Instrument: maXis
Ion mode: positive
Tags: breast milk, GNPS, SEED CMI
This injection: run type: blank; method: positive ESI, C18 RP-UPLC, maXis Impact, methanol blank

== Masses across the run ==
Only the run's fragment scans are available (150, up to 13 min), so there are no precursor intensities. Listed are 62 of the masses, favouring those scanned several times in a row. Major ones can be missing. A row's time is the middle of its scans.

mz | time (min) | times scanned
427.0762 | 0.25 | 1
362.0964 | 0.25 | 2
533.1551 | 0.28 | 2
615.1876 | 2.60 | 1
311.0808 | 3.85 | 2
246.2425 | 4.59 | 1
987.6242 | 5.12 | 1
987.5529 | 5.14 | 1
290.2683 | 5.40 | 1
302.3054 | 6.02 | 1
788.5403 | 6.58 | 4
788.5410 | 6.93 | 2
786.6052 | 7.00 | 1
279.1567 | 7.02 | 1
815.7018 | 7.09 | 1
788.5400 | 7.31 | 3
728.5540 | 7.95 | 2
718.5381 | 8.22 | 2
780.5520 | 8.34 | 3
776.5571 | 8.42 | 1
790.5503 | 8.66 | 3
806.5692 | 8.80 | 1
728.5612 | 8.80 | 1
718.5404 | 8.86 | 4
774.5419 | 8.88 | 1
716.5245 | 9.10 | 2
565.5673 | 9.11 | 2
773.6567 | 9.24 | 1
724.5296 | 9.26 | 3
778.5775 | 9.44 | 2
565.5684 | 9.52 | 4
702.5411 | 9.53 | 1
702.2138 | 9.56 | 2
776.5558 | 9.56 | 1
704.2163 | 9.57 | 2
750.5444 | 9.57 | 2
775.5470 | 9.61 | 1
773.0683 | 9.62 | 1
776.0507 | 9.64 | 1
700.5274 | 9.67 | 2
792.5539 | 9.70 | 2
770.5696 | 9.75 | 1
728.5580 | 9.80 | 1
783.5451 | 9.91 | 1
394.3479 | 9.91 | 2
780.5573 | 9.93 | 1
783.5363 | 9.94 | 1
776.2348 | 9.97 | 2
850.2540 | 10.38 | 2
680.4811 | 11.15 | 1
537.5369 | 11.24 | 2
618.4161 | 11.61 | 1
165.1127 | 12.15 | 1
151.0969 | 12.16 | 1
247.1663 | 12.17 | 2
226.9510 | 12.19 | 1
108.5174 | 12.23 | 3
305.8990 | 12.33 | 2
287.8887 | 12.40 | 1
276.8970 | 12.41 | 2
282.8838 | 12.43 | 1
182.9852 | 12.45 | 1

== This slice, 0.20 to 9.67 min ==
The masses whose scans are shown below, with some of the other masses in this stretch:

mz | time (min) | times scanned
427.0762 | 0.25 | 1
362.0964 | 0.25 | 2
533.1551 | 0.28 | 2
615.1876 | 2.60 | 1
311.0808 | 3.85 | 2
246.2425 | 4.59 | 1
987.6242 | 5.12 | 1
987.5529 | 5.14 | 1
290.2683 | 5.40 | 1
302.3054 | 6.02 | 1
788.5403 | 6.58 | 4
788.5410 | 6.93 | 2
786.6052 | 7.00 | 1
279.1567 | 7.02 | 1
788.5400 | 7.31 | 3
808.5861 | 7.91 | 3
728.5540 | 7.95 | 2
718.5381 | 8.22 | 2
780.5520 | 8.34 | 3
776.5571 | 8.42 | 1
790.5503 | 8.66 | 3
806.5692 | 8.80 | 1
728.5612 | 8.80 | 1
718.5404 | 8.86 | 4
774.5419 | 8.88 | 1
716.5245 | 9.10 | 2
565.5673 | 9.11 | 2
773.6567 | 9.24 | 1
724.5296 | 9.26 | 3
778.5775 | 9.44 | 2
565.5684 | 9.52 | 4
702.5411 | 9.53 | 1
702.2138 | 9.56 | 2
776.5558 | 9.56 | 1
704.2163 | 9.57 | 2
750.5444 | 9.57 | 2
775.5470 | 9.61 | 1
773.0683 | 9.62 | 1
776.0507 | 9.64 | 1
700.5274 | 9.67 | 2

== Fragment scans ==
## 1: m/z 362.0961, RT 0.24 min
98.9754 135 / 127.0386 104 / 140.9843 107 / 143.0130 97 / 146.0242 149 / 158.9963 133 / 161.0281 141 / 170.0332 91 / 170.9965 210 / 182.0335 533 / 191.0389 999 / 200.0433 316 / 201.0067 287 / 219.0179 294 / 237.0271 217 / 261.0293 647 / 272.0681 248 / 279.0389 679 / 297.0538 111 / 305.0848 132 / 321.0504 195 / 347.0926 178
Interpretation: Losses from the precursor: C6H10O5 to 200.0433, C6H12O6 to 182.0335. Formula: undetermined. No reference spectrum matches.

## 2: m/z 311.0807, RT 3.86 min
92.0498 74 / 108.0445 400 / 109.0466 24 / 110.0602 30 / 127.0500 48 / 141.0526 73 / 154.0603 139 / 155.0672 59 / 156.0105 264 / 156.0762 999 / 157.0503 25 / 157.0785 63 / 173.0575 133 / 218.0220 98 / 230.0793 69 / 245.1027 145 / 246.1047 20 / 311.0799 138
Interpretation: Likely Sulfadimethoxine, COc1cc(NS(=O)(=O)c2ccc(N)cc2)nc(OC)n1 (C12H14N4O4S, [M+H]+). Estimated probability 0.78. Class: Benzene and substituted derivatives.
Possible structures for C12H14N4O4S [M+H]+ (probability): Sulfadimethoxine, COc1cc(NS(=O)(=O)c2ccc(N)cc2)nc(OC)n1, p=0.78; sulphamoprine, COc1cc(OC)nc(NS(=O)(=O)c2ccc(N)cc2)n1, p=0.09; Sulfadoxine, COc1ncnc(NS(=O)(=O)c2ccc(N)cc2)c1OC, p=0.05; other, p=0.08
Annotated peaks: 92.0498 = C6H6N+ (*c1ccc(N)cc1); 108.0445 = C6H6NO+; 127.0500 = C5H7N2O2+ (loss of C7H8N2O2S); 154.0603 = C6H8N3O2+ (*Nc1cc(OC)nc(OC)n1); 156.0105 = C6H6NO2S+ (*S(=O)(=O)c1ccc(N)cc1); 156.0762 = C6H10N3O2+ (*Nc1cc(OC)nc(OC)n1); 173.0575 = C9H7N3O+•; 218.0220 = C6H8N3O4S+ (*S(=O)(=O)Nc1cc(OC)nc(OC)n1); 245.1027 = C12H13N4O2+ (loss of H2O2S); 311.0799 = C12H15N4O4S+ precursor

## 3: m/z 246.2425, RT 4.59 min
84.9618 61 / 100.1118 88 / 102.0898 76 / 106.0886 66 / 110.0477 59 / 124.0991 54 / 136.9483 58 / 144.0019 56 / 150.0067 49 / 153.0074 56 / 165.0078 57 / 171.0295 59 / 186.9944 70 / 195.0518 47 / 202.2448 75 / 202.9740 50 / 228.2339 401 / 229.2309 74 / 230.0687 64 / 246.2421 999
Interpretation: Ion formula probably C14H32NO2+.

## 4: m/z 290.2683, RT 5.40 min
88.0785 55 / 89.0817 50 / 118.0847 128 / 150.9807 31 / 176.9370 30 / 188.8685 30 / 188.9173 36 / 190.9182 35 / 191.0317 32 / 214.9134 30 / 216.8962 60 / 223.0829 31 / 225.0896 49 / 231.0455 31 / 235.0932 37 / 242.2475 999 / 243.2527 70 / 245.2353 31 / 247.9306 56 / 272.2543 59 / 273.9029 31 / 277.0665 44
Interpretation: Ion formula probably C16H36NO3+. A better scan would help confirm this. Estimated probability 0.88.
Annotated peaks: 242.2475 = C15H32NO+ (loss of CH4O2)

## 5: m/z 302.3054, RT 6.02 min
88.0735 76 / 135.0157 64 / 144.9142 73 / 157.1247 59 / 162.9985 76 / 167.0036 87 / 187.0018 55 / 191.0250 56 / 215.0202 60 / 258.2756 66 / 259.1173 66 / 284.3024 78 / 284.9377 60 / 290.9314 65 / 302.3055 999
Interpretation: Ion formula probably C18H40NO2+.

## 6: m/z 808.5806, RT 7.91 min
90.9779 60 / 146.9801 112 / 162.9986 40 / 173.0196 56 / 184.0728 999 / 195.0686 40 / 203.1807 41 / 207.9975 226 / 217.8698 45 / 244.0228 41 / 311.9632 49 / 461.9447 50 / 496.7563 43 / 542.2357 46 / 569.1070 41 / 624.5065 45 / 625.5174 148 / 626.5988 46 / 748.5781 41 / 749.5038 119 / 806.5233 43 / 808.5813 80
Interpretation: Ion formula probably C44H84NNaO8P+. Estimated probability 0.64. Class: Glycerophospholipids.
Annotated peaks: 207.9975 = C3H8NNaO6P+; 624.5065 = C35H72NNaO4P+ (loss of C9H12O4); 808.5813 = C44H84NNaO8P+ precursor

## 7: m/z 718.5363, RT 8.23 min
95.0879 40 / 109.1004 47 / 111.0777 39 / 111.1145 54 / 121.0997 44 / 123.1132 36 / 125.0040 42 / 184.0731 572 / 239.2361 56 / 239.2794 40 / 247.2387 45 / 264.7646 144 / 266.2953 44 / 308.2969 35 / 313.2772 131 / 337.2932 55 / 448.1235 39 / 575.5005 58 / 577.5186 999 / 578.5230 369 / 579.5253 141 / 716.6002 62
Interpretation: Composition C39H77NO8P+; not identified further. Estimated probability 0.95. Class: Glycerophospholipids. A better scan would help confirm this.
Annotated peaks: 109.1004 = C8H13+; 239.2361 = C16H31O+; 313.2772 = C22H35N+•; 575.5005 = C37H67O4+; 577.5186 = C37H69O4+ (loss of C2H8NO4P)

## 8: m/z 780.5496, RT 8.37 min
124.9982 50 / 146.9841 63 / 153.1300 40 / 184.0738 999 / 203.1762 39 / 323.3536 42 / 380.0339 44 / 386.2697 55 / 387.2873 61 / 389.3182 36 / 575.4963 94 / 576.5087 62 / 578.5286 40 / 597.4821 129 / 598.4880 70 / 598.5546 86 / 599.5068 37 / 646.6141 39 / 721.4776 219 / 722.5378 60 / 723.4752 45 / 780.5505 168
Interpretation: Likely formula C44H78NO8P ([M+H]+, ion C44H79NO8P+). Estimated probability 0.76.
Annotated peaks: 146.9841 = C4H4O4P+; 386.2697 = C24H36NO3+; 387.2873 = C25H39O3+; 576.5087 = C33H71NO4P+; 598.5546 = C40H72NO2+ (loss of C4H7O6P); 721.4776 = C41H70O8P+ (loss of C3H9N); 780.5505 = C44H79NO8P+ precursor

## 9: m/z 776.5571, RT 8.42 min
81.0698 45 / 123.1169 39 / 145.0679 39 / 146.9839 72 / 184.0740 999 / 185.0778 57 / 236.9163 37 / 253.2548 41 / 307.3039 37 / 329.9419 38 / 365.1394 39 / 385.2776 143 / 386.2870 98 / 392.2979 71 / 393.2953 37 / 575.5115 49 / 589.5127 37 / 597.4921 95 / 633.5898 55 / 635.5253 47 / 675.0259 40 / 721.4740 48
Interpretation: Ion formula probably C45H79NO7P+. Estimated probability 0.63.
Annotated peaks: 81.0698 = C6H9+; 146.9839 = C4H4O4P+; 385.2776 = C28H35N+•

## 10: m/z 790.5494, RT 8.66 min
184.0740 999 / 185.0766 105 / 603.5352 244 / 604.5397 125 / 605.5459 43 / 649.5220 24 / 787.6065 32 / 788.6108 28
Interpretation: A weak lead: PS 36:2, C42H78NO10P, [M+H]+. The selected precursor is its M+2 isotope peak. Estimated probability 0.51.

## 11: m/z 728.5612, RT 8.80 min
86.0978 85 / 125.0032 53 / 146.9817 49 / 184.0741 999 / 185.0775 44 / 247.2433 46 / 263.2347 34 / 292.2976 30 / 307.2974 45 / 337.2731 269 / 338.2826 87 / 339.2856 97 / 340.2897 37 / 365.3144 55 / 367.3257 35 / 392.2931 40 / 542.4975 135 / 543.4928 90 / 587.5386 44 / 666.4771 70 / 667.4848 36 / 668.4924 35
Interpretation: Ion formula probably C41H79NO7P+.
Annotated peaks: 247.2433 = C18H31+; 337.2731 = C21H37O3+; 587.5386 = C39H71O3+ (loss of C2H8NO4P)

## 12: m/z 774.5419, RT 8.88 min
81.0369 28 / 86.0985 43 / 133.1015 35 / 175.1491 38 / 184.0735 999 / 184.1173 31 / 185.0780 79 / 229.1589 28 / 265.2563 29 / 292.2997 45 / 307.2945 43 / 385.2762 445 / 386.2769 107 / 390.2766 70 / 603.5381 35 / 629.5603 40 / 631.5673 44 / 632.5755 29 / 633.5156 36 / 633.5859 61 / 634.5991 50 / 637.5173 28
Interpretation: Composition C45H77NO7P+; not identified further. Estimated probability 0.96. Class: Glycerophospholipids. A better scan would help confirm this.
Annotated peaks: 292.2997 = C20H38N+; 385.2762 = C28H35N+•; 390.2766 = C20H41NO4P+; 631.5673 = C41H75O4+ (loss of C4H2NO3P)

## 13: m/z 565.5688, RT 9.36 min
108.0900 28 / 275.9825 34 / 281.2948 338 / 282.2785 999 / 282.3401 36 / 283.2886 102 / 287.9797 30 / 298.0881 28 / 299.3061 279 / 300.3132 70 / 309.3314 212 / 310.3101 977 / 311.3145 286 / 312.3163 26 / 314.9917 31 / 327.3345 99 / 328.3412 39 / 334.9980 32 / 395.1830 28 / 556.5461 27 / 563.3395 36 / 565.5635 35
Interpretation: Likely N-[2-(hexadecanoylamino)ethyl]octadecanamide, CCCCCCCCCCCCCCCCCC(=O)NCCNC(=O)CCCCCCCCCCCCCCC or a close isomer (C36H72N2O2, [M+H]+). A better scan would help confirm this. Estimated probability 0.72.
Annotated peaks: 281.2948 = C18H37N2+; 282.2785 = C18H36NO+; 299.3061 = C18H39N2O+; 310.3101 = C20H40NO+; 565.5635 = C36H73N2O2+ precursor

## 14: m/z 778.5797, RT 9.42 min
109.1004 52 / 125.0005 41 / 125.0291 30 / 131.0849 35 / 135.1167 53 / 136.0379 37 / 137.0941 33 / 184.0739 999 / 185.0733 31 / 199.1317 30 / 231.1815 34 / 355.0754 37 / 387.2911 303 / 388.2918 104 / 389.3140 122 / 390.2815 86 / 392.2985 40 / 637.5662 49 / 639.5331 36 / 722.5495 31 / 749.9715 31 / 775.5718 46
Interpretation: By mass alone: 135.1167 C10H15+, 109.1004 C8H13+. Formula: undetermined. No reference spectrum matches.

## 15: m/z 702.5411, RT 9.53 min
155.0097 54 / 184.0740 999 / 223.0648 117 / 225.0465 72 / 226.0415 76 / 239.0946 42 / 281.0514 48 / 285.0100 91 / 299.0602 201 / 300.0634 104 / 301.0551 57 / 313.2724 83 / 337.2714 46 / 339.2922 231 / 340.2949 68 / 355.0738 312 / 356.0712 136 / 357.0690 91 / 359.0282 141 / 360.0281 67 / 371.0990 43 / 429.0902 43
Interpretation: Ion formula probably C39H77NO7P+. Estimated probability 0.88. Class: Glycerophospholipids.
Annotated peaks: 155.0097 = C3H8O5P+; 313.2724 = C19H37O3+; 339.2922 = C24H37N+•

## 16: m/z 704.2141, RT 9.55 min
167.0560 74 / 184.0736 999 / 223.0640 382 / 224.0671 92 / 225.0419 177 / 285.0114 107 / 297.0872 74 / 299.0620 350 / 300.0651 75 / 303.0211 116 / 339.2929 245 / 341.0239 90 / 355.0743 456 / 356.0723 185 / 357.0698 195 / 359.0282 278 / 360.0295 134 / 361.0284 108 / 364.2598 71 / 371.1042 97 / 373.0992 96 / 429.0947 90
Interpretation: Likely siloxane background ion. Estimated probability 0.95.

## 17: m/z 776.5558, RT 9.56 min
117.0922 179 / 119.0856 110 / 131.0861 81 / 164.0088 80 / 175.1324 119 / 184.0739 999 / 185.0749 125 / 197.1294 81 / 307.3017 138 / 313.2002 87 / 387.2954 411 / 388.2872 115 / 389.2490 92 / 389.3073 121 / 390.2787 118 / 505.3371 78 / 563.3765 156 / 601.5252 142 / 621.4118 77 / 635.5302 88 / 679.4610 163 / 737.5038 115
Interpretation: Composition C45H79NO7P+; not identified further. A better scan would help confirm this. Estimated probability 0.93.
Annotated peaks: 119.0856 = C9H11+; 131.0861 = C10H11+; 175.1324 = C9H19O3+; 197.1294 = C8H22O3P+; 389.2490 = C27H33O2+

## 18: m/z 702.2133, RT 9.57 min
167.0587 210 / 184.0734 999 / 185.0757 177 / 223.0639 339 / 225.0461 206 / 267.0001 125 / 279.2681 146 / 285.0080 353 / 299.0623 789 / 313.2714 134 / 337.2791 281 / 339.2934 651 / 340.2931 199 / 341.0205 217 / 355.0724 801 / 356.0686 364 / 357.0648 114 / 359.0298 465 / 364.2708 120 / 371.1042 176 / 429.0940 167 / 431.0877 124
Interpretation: Likely siloxane background ion. Estimated probability 0.95.

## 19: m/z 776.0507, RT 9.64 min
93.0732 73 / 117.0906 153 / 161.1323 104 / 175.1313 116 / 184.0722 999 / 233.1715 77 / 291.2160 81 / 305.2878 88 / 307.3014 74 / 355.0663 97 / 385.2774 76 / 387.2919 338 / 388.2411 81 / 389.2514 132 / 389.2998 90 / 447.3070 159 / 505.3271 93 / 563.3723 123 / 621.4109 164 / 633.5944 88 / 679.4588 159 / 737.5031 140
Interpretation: By mass alone: 161.1323 C12H17+. Formula: undetermined. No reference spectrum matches.

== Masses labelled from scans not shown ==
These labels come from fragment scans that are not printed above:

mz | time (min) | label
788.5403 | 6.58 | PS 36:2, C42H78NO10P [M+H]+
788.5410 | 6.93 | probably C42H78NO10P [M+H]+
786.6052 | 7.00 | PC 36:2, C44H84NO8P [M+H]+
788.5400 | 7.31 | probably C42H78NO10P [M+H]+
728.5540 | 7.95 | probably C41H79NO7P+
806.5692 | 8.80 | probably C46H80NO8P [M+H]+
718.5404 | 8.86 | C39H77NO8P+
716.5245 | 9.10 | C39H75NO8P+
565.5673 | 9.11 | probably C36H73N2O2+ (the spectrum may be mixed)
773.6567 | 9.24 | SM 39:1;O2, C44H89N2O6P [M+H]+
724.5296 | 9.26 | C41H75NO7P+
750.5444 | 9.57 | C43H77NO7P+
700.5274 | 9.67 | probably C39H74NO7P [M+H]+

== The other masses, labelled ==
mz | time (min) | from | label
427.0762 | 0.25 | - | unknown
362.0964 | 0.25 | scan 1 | unknown
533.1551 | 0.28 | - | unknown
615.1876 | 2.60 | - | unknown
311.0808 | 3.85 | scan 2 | likely Sulfadimethoxine, C12H14N4O4S [M+H]+, often an added standard
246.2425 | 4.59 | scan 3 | tentatively C14H32NO2+
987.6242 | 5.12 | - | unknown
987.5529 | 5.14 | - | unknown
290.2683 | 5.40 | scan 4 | tentatively C16H36NO3+
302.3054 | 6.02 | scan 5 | tentatively C18H40NO2+
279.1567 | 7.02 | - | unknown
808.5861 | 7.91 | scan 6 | tentatively C44H84NNaO8P+
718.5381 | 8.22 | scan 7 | probably C39H77NO8P+
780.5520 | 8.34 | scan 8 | probably C44H78NO8P [M+H]+
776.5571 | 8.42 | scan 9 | tentatively C45H79NO7P+
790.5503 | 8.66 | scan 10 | perhaps an isotope peak of C42H79NO10P+
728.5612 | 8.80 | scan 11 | tentatively C41H79NO7P+
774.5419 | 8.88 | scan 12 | probably C45H77NO7P+
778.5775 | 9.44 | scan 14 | unknown
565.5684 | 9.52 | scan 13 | likely N-[2-(hexadecanoylamino)ethyl]octadecanamide or an isomer, C36H72N2O2 [M+H]+, usually a lab contaminant
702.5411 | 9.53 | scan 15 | tentatively C39H77NO7P+
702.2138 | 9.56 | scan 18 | probably a siloxane background ion
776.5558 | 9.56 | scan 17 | probably C45H79NO7P+
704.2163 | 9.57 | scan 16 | probably a siloxane background ion
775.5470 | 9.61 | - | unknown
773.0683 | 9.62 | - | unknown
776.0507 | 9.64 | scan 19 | unknown